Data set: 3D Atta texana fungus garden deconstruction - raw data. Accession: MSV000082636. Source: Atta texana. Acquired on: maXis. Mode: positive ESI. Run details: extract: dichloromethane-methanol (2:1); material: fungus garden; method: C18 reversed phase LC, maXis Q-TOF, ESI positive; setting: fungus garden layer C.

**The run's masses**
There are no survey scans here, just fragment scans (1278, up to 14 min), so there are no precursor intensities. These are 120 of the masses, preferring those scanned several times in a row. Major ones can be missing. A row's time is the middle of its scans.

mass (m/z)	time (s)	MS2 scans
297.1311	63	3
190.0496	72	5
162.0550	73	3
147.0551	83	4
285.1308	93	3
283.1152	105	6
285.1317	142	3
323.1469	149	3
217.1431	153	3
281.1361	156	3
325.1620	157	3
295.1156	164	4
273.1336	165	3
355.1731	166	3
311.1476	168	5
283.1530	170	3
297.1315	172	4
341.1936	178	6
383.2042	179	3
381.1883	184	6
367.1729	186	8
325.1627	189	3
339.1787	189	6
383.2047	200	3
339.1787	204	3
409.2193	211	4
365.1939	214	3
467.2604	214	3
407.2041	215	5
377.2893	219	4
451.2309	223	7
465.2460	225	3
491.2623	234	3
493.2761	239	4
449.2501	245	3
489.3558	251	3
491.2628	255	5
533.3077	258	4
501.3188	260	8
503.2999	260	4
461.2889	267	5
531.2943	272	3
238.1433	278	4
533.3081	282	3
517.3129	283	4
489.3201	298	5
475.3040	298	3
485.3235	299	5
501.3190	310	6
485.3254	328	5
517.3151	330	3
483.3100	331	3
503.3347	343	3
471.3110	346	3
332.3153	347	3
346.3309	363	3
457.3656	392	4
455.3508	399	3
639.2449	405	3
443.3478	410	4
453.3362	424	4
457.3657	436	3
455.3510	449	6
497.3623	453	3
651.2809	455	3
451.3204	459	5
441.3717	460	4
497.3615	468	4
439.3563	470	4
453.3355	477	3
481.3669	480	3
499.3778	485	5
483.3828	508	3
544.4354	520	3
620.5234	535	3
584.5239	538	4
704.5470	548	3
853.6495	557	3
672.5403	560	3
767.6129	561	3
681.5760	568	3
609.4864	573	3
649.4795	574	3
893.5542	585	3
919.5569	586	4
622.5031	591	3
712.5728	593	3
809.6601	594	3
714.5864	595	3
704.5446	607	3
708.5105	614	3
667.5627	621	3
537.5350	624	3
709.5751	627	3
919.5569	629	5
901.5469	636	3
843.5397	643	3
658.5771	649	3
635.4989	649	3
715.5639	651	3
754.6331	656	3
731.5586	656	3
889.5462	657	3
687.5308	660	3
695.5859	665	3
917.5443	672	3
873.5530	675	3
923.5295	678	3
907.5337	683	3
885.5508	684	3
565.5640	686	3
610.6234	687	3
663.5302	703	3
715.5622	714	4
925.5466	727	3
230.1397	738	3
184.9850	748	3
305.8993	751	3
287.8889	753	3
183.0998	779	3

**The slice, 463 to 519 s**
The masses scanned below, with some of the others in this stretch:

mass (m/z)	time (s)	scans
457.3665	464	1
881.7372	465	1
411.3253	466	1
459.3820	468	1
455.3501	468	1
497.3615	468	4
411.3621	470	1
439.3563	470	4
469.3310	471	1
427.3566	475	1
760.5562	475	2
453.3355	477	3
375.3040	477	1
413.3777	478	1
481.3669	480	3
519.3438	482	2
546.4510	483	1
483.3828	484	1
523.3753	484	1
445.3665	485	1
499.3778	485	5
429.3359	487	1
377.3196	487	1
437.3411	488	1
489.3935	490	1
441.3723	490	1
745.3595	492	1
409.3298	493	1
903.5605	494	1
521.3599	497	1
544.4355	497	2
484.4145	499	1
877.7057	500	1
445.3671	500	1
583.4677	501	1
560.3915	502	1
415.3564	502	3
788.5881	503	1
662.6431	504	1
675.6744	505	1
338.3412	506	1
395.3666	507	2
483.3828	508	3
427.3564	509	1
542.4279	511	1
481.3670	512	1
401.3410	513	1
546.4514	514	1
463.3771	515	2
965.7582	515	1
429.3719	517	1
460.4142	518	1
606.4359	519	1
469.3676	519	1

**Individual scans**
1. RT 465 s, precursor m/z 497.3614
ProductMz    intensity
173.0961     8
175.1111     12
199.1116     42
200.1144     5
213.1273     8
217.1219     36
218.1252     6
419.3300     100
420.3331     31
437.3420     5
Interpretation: Ion formula C32H49O4+; adduct and structure open. Confidence 1.00.
Peak formulas, by exact mass:
  437.3420 C30H45O2+
  419.3300 C30H43O+
  217.1219 C14H17O2+
  213.1273 C15H17O+
  199.1116 C14H15O+
  175.1111 C12H15O+
  173.0961 C12H13O+

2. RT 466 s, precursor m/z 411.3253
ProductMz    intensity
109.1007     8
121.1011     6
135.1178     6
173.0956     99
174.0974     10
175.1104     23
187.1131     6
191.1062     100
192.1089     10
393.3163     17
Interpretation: Ion formula C28H43O2+; adduct and structure open. Confidence 1.00.
Peak formulas, by exact mass:
  393.3163 C28H41O+
  191.1062 C12H15O2+
  173.0956 C12H13O+
  109.1007 C8H13+

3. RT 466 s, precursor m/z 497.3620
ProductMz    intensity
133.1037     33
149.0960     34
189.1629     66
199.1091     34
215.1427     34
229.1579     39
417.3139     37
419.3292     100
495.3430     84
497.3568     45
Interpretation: Ion formula C32H49O4+; adduct and structure open. Confidence 0.92.
Candidates for C32H48O4 [M+H]+, with the chance of each:
  3-Acetoxy-11-ursen-28,13-olide, CC(=O)OC1CCC2(C)C(CCC3(C)C2C=CC24OC(=O)C5(CCC(C)C(C)C52)CCC34C)C1(C)C: 13%
  CC(=O)OC1CCC2(C)C(CCC3(C)C2CC=C2C4CC5(C)CC(OC5=O)C4(C)CCC23C)C1(C)C: 4%
  CC(=O)OC1CCC2(C)C(CCC3(C)C2C=CC24OC(=O)C5(CCC(C)(C)CC52)CCC34C)C1(C)C: 3%
  something else: 80%
Peak formulas, by exact mass:
  497.3568 C32H49O4+ (precursor)
  419.3292 C30H43O+
  417.3139 C30H41O+
  229.1579 C16H21O+
  215.1427 C15H19O+
  189.1629 C14H21+
  149.0960 C10H13O+

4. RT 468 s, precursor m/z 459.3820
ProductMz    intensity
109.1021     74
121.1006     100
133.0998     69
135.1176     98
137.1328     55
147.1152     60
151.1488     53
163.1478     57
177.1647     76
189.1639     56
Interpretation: Ion formula C30H51O3+; adduct and structure open. Confidence 1.00.
Peak formulas, by exact mass:
  189.1639 C14H21+
  163.1478 C12H19+
  151.1488 C11H19+
  137.1328 C10H17+
  109.1021 C8H13+

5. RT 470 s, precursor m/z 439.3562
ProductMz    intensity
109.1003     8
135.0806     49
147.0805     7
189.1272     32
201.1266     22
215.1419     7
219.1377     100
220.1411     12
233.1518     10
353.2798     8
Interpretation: Ion formula C30H47O2+; adduct and structure open. Confidence 0.92.
Peak formulas, by exact mass:
  219.1377 C14H19O2+
  215.1419 C15H19O+
  201.1266 C14H17O+
  189.1272 C13H17O+
  147.0805 C10H11O+
  135.0806 C9H11O+
  109.1003 C8H13+

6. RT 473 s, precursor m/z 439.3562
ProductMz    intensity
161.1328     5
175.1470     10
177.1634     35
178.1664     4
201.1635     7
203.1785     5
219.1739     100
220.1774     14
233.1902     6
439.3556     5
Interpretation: Ion formula C30H47O2+; adduct and structure open. Confidence 1.00.
Peak formulas, by exact mass:
  439.3556 C30H47O2+ (precursor)
  233.1902 C16H25O+
  219.1739 C15H23O+
  203.1785 C15H23+
  201.1635 C15H21+
  177.1634 C13H21+
  175.1470 C13H19+
  161.1328 C12H17+

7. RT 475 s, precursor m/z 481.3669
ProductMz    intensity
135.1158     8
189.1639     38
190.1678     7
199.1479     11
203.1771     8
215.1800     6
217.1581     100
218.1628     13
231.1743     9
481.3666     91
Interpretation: Ion formula C32H49O3+; adduct and structure open. Confidence 0.93.
Peak formulas, by exact mass:
  481.3666 C32H49O3+ (precursor)
  231.1743 C16H23O+
  217.1581 C15H21O+
  215.1800 C16H23+
  199.1479 C15H19+
  189.1639 C14H21+

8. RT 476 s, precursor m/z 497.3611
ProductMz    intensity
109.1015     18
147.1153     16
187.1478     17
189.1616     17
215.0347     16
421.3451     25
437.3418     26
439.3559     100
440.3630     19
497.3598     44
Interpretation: Ion formula C32H49O4+; adduct and structure open. Confidence 0.94.
Peak formulas, by exact mass:
  497.3598 C32H49O4+ (precursor)
  440.3630 C30H48O2+•
  439.3559 C30H47O2+
  437.3418 C30H45O2+
  421.3451 C30H45O+
  215.0347 C12H7O4+
  187.1478 C14H19+
  109.1015 C8H13+

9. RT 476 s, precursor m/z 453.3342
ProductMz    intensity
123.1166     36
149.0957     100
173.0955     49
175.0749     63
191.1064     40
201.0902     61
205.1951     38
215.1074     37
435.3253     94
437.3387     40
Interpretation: Ion C30H45O3+, likely [M+H]+ of C30H44O3; structure open. Confidence 0.93.
Peak formulas, by exact mass:
  435.3253 C30H43O2+
  215.1074 C14H15O2+
  205.1951 C15H25+
  201.0902 C13H13O2+
  191.1064 C12H15O2+
  175.0749 C11H11O2+
  173.0955 C12H13O+
  149.0957 C10H13O+
  123.1166 C9H15+

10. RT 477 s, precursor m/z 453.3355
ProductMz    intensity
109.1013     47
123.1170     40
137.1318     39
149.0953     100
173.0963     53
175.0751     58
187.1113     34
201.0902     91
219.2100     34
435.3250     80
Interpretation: Ion formula C30H45O3+; adduct and structure open. Confidence 1.00.
Peak formulas, by exact mass:
  435.3250 C30H43O2+
  219.2100 C16H27+
  201.0902 C13H13O2+
  187.1113 C13H15O+
  175.0751 C11H11O2+
  173.0963 C12H13O+
  149.0953 C10H13O+
  137.1318 C10H17+
  123.1170 C9H15+
  109.1013 C8H13+

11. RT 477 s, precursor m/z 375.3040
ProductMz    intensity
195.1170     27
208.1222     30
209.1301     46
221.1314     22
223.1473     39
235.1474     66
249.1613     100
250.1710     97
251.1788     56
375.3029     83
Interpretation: Best ion formula, uncertain: C28H39+. Another ion of the same compound would help confirm this. Confidence 0.74.
Peak formulas, by exact mass:
  375.3029 C28H39+ (precursor)
  251.1788 C19H23+
  250.1710 C19H22+•
  235.1474 C18H19+
  223.1473 C17H19+
  221.1314 C17H17+
  195.1170 C15H15+

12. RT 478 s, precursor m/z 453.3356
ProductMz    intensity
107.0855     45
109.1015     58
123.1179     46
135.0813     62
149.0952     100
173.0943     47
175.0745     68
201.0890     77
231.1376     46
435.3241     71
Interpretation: Ion C30H45O3+, likely [M+H]+ of C30H44O3; structure open. Confidence 0.91.
Peak formulas, by exact mass:
  435.3241 C30H43O2+
  231.1376 C15H19O2+
  175.0745 C11H11O2+
  149.0952 C10H13O+
  135.0813 C9H11O+
  109.1015 C8H13+
  107.0855 C8H11+

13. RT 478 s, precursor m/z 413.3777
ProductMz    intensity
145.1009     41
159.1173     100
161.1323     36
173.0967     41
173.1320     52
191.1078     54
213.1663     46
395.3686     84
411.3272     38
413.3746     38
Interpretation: Ion formula C29H49O+; adduct and structure open. Confidence 0.99.
Peak formulas, by exact mass:
  413.3746 C29H49O+ (precursor)
  395.3686 C29H47+
  173.1320 C13H17+
  173.0967 C12H13O+
  161.1323 C12H17+
  159.1173 C12H15+

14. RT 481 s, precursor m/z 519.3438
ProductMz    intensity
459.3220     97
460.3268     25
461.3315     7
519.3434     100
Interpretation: Ion formula C32H48NaO4+; adduct and structure open. Another ion of the same compound would help confirm this. Confidence 0.97.
Peak formulas, by exact mass:
  519.3434 C32H48NaO4+ (precursor)
  459.3220 C30H44NaO2+

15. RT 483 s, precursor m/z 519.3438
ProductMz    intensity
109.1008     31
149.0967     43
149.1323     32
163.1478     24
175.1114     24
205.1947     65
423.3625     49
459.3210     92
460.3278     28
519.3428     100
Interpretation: Ion C32H48NaO4+, likely [M+Na]+ of C32H48O4; structure open. Confidence 0.94.
Peak formulas, by exact mass:
  519.3428 C32H48NaO4+ (precursor)
  459.3210 C30H44NaO2+
  423.3625 C30H47O+
  205.1947 C15H25+
  175.1114 C12H15O+
  163.1478 C12H19+
  149.1323 C11H17+
  149.0967 C10H13O+
  109.1008 C8H13+

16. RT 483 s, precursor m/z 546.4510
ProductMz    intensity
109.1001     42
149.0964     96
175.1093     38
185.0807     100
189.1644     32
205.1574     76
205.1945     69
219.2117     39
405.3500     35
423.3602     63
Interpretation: Best ion formula, uncertain: C34H60NO4+. This scan alone may not settle the call. Confidence 0.81.
Peak formulas, by exact mass:
  205.1945 C15H25+
  205.1574 C14H21O+
  189.1644 C14H21+
  185.0807 C9H13O4+
  149.0964 C10H13O+
  109.1001 C8H13+

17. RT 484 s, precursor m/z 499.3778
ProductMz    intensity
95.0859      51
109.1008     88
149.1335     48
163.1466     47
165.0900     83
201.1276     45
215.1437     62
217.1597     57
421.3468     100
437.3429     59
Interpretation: Ion formula C32H51O4+; adduct and structure open. Confidence 1.00.
Peak formulas, by exact mass:
  437.3429 C30H45O2+
  421.3468 C30H45O+
  215.1437 C15H19O+
  201.1276 C14H17O+
  165.0900 C10H13O2+
  109.1008 C8H13+
  95.0859 C7H11+

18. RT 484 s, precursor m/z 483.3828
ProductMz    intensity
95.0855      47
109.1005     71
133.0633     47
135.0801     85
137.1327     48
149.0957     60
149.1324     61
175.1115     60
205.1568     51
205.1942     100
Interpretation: Ion C32H51O3+, likely [M+H]+ of C32H50O3; structure open. Confidence 0.97. Class: Prenol lipids.
Peak formulas, by exact mass:
  205.1942 C15H25+
  175.1115 C12H15O+
  149.1324 C11H17+
  149.0957 C10H13O+
  137.1327 C10H17+
  135.0801 C9H11O+
  109.1005 C8H13+
  95.0855 C7H11+

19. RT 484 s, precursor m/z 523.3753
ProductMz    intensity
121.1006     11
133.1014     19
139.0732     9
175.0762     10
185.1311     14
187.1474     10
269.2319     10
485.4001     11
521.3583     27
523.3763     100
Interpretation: Best ion formula, uncertain: C32H52NaO4+.

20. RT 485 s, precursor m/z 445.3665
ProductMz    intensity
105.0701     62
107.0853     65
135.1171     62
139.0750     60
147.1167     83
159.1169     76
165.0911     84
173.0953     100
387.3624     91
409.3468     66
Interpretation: Ion formula C29H49O3+; adduct and structure open. Confidence 0.98.
Peak formulas, by exact mass:
  409.3468 C29H45O+
  387.3624 C27H47O+
  173.0953 C12H13O+
  165.0911 C10H13O2+
  159.1169 C12H15+
  139.0750 C8H11O2+
  107.0853 C8H11+
  105.0701 C8H9+

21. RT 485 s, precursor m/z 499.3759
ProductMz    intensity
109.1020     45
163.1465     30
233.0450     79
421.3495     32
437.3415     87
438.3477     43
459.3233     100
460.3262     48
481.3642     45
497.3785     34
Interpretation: Ion formula C32H51O4+; adduct and structure open.

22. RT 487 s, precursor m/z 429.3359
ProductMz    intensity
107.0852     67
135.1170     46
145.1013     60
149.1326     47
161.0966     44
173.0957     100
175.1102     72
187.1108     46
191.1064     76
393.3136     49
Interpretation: Ion C28H45O3+, likely [M+H]+ of C28H44O3; structure open. Confidence 0.77. Class: Steroids and steroid derivatives.
Candidates for C28H44O3 [M+H]+, with the chance of each:
  Ergosterol peroxide, CC(C)C(C)C=CC(C)C1CCC2C1(C)CCC1C23C=CC2(CC(O)CCC12C)OO3: 31%
  CC(C)CC=CC(C)C1CCC2C1(C)CCC1C23C=CC2(CC(C)(O)CCC12C)OO3: 9%
  CC(C)C(C)C=CC(C)C1CCC2(C)C1CCC1C3(C)CCC(O)CC34C=CC12OO4: 4%
  something else: 56%
Peak formulas, by exact mass:
  393.3136 C28H41O+
  191.1064 C12H15O2+
  187.1108 C13H15O+
  173.0957 C12H13O+
  161.0966 C11H13O+
  149.1326 C11H17+
  107.0852 C8H11+

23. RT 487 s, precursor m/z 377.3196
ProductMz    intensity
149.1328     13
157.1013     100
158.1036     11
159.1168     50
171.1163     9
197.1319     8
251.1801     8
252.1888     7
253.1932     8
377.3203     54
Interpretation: Best ion formula, uncertain: C28H41+. Confidence 0.75.
Peak formulas, by exact mass:
  377.3203 C28H41+ (precursor)
  251.1801 C19H23+
  197.1319 C15H17+
  171.1163 C13H15+
  159.1168 C12H15+
  157.1013 C12H13+
  149.1328 C11H17+

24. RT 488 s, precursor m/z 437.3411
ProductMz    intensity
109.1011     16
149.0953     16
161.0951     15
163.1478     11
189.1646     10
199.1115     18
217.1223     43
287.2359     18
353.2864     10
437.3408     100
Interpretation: Ion formula C30H45O2+; adduct and structure open. Confidence 1.00.
Peak formulas, by exact mass:
  437.3408 C30H45O2+ (precursor)
  287.2359 C20H31O+
  217.1223 C14H17O2+
  199.1115 C14H15O+
  163.1478 C12H19+
  161.0951 C11H13O+
  149.0953 C10H13O+
  109.1011 C8H13+

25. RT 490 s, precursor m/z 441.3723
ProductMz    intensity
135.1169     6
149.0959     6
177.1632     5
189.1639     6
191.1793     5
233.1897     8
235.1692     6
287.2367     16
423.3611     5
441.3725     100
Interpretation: [M+H]+ of C30H48O2. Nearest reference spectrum 11-oxo-alpha-amyrin, CC1CCC2(C)CCC3(C)C(=CC(=O)C4C5(C)CCC(O)C(C)(C)C5CCC43C)C2C1C; the fit is partial, so an isomer is as likely.
Peak formulas, by exact mass:
  441.3725 C30H49O2+ (precursor)
  423.3611 C30H47O+
  287.2367 C20H31O+
  235.1692 C15H23O2+
  233.1897 C16H25O+
  191.1793 C14H23+
  189.1639 C14H21+
  177.1632 C13H21+
  149.0959 C10H13O+

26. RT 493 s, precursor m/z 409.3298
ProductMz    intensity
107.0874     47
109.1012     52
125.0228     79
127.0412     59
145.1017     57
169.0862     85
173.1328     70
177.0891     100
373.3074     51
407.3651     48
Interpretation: Fragments with one fitting formula: 173.1328 C13H17+, 109.1012 C8H13+.

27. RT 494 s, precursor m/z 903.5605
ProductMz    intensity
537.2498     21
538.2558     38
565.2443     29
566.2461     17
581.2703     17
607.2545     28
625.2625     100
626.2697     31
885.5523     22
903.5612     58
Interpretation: Ion C55H75N4O7+, likely [M+H]+ of C55H74N4O7; structure open. This scan alone may not settle the call. Confidence 0.74.
Peak formulas, by exact mass:
  903.5612 C55H75N4O7+ (precursor)
  885.5523 C55H73N4O6+
  626.2697 C35H38N4O7+•
  625.2625 C35H37N4O7+
  607.2545 C35H35N4O6+
  565.2443 C33H33N4O5+
  537.2498 C32H33N4O4+

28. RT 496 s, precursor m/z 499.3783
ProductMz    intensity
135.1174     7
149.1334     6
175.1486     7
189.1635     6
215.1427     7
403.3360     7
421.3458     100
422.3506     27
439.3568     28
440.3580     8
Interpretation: Ion formula C32H51O4+; adduct and structure open. Confidence 0.99.
Peak formulas, by exact mass:
  439.3568 C30H47O2+
  421.3458 C30H45O+
  403.3360 C30H43+
  215.1427 C15H19O+
  189.1635 C14H21+
  175.1486 C13H19+

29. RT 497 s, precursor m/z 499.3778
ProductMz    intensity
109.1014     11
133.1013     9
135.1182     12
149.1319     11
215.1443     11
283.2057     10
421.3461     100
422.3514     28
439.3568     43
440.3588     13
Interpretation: Ion formula C32H51O4+; adduct and structure open. Confidence 0.99.
Peak formulas, by exact mass:
  439.3568 C30H47O2+
  421.3461 C30H45O+
  283.2057 C20H27O+
  149.1319 C11H17+
  109.1014 C8H13+

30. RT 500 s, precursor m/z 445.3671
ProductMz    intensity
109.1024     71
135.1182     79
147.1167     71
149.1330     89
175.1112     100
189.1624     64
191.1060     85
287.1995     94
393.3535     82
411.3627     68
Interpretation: Ion formula C29H49O3+; adduct and structure open. Confidence 0.97.
Peak formulas, by exact mass:
  287.1995 C19H27O2+
  191.1060 C12H15O2+
  175.1112 C12H15O+
  149.1330 C11H17+

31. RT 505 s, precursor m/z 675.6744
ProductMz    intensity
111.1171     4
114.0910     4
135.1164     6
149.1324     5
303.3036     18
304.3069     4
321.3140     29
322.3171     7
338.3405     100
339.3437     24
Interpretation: Ion formula C44H87N2O2+; adduct and structure open. Confidence 0.99. Class: Fatty Acyls.
Peak formulas, by exact mass:
  338.3405 C22H44NO+
  321.3140 C22H41O+
  303.3036 C22H39+
  149.1324 C11H17+
  114.0910 C6H12NO+

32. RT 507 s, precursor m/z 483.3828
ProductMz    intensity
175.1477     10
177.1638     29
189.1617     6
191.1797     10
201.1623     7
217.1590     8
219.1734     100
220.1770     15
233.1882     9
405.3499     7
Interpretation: Ion C32H51O3+, likely [M+H]+ of C32H50O3; structure open. Confidence 0.97. Class: Prenol lipids.
Peak formulas, by exact mass:
  405.3499 C30H45+
  219.1734 C15H23O+
  217.1590 C15H21O+
  191.1797 C14H23+
  177.1638 C13H21+
  175.1477 C13H19+

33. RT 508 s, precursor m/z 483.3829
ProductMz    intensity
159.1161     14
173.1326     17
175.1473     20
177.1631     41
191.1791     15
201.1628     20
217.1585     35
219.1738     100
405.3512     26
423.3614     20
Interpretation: Ion C32H51O3+, likely [M+H]+ of C32H50O3; structure open. Confidence 0.98. Class: Prenol lipids.
Peak formulas, by exact mass:
  423.3614 C30H47O+
  405.3512 C30H45+
  219.1738 C15H23O+
  217.1585 C15H21O+
  201.1628 C15H21+
  191.1791 C14H23+
  177.1631 C13H21+
  175.1473 C13H19+
  173.1326 C13H17+
  159.1161 C12H15+

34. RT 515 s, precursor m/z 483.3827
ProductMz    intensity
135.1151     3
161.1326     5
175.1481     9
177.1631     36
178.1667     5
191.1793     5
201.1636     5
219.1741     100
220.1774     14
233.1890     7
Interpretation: Ion formula C32H51O3+; adduct and structure open. Confidence 1.00.
Peak formulas, by exact mass:
  233.1890 C16H25O+
  219.1741 C15H23O+
  201.1636 C15H21+
  191.1793 C14H23+
  177.1631 C13H21+
  175.1481 C13H19+
  161.1326 C12H17+

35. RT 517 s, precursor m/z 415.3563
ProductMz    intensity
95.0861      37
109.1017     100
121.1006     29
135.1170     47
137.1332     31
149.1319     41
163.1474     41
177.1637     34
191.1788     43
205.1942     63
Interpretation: Ion formula C28H47O2+; adduct and structure open. Confidence 1.00.
Peak formulas, by exact mass:
  205.1942 C15H25+
  191.1788 C14H23+
  177.1637 C13H21+
  163.1474 C12H19+
  149.1319 C11H17+
  137.1332 C10H17+
  109.1017 C8H13+
  95.0861 C7H11+

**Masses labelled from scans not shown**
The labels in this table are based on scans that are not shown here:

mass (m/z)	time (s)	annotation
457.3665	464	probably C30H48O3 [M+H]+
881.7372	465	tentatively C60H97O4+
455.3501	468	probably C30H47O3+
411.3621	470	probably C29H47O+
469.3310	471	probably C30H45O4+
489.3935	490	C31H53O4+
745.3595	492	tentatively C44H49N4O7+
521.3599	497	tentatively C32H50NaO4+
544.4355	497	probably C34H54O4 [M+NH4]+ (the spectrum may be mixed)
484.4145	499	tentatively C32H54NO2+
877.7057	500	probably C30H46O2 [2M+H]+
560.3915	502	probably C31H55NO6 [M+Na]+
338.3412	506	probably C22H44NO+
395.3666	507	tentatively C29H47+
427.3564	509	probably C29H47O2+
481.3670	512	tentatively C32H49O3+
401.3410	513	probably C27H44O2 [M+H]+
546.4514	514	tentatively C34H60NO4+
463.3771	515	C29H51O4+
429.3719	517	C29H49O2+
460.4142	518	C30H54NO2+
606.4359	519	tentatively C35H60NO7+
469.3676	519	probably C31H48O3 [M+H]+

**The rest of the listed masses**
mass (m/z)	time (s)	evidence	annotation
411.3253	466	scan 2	C28H43O2+
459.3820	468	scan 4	C30H51O3+
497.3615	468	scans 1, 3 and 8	C32H49O4+
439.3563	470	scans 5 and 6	C30H47O2+
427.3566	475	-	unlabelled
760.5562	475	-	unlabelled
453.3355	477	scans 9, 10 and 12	probably C30H44O3 [M+H]+
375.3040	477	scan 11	tentatively C28H39+
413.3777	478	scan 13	C29H49O+
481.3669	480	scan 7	C32H49O3+
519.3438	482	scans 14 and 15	probably C32H48O4 [M+Na]+
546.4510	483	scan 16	tentatively C34H60NO4+
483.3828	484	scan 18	probably C32H50O3 [M+H]+
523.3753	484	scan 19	tentatively C32H52NaO4+
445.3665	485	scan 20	C29H49O3+
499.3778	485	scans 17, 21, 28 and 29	C32H51O4+
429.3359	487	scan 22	probably C28H44O3 [M+H]+
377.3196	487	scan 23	tentatively C28H41+
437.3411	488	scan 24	C30H45O2+
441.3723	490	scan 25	tentatively 11-oxo-alpha-amyrin or an isomer, C30H48O2 [M+H]+
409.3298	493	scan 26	unlabelled
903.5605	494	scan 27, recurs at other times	probably C55H74N4O7 [M+H]+ (perhaps background, or a peak's tail)
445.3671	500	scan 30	C29H49O3+
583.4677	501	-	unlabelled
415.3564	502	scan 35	C28H47O2+
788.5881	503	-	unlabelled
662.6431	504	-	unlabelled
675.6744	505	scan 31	C44H87N2O2+
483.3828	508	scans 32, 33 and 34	probably C32H50O3 [M+H]+
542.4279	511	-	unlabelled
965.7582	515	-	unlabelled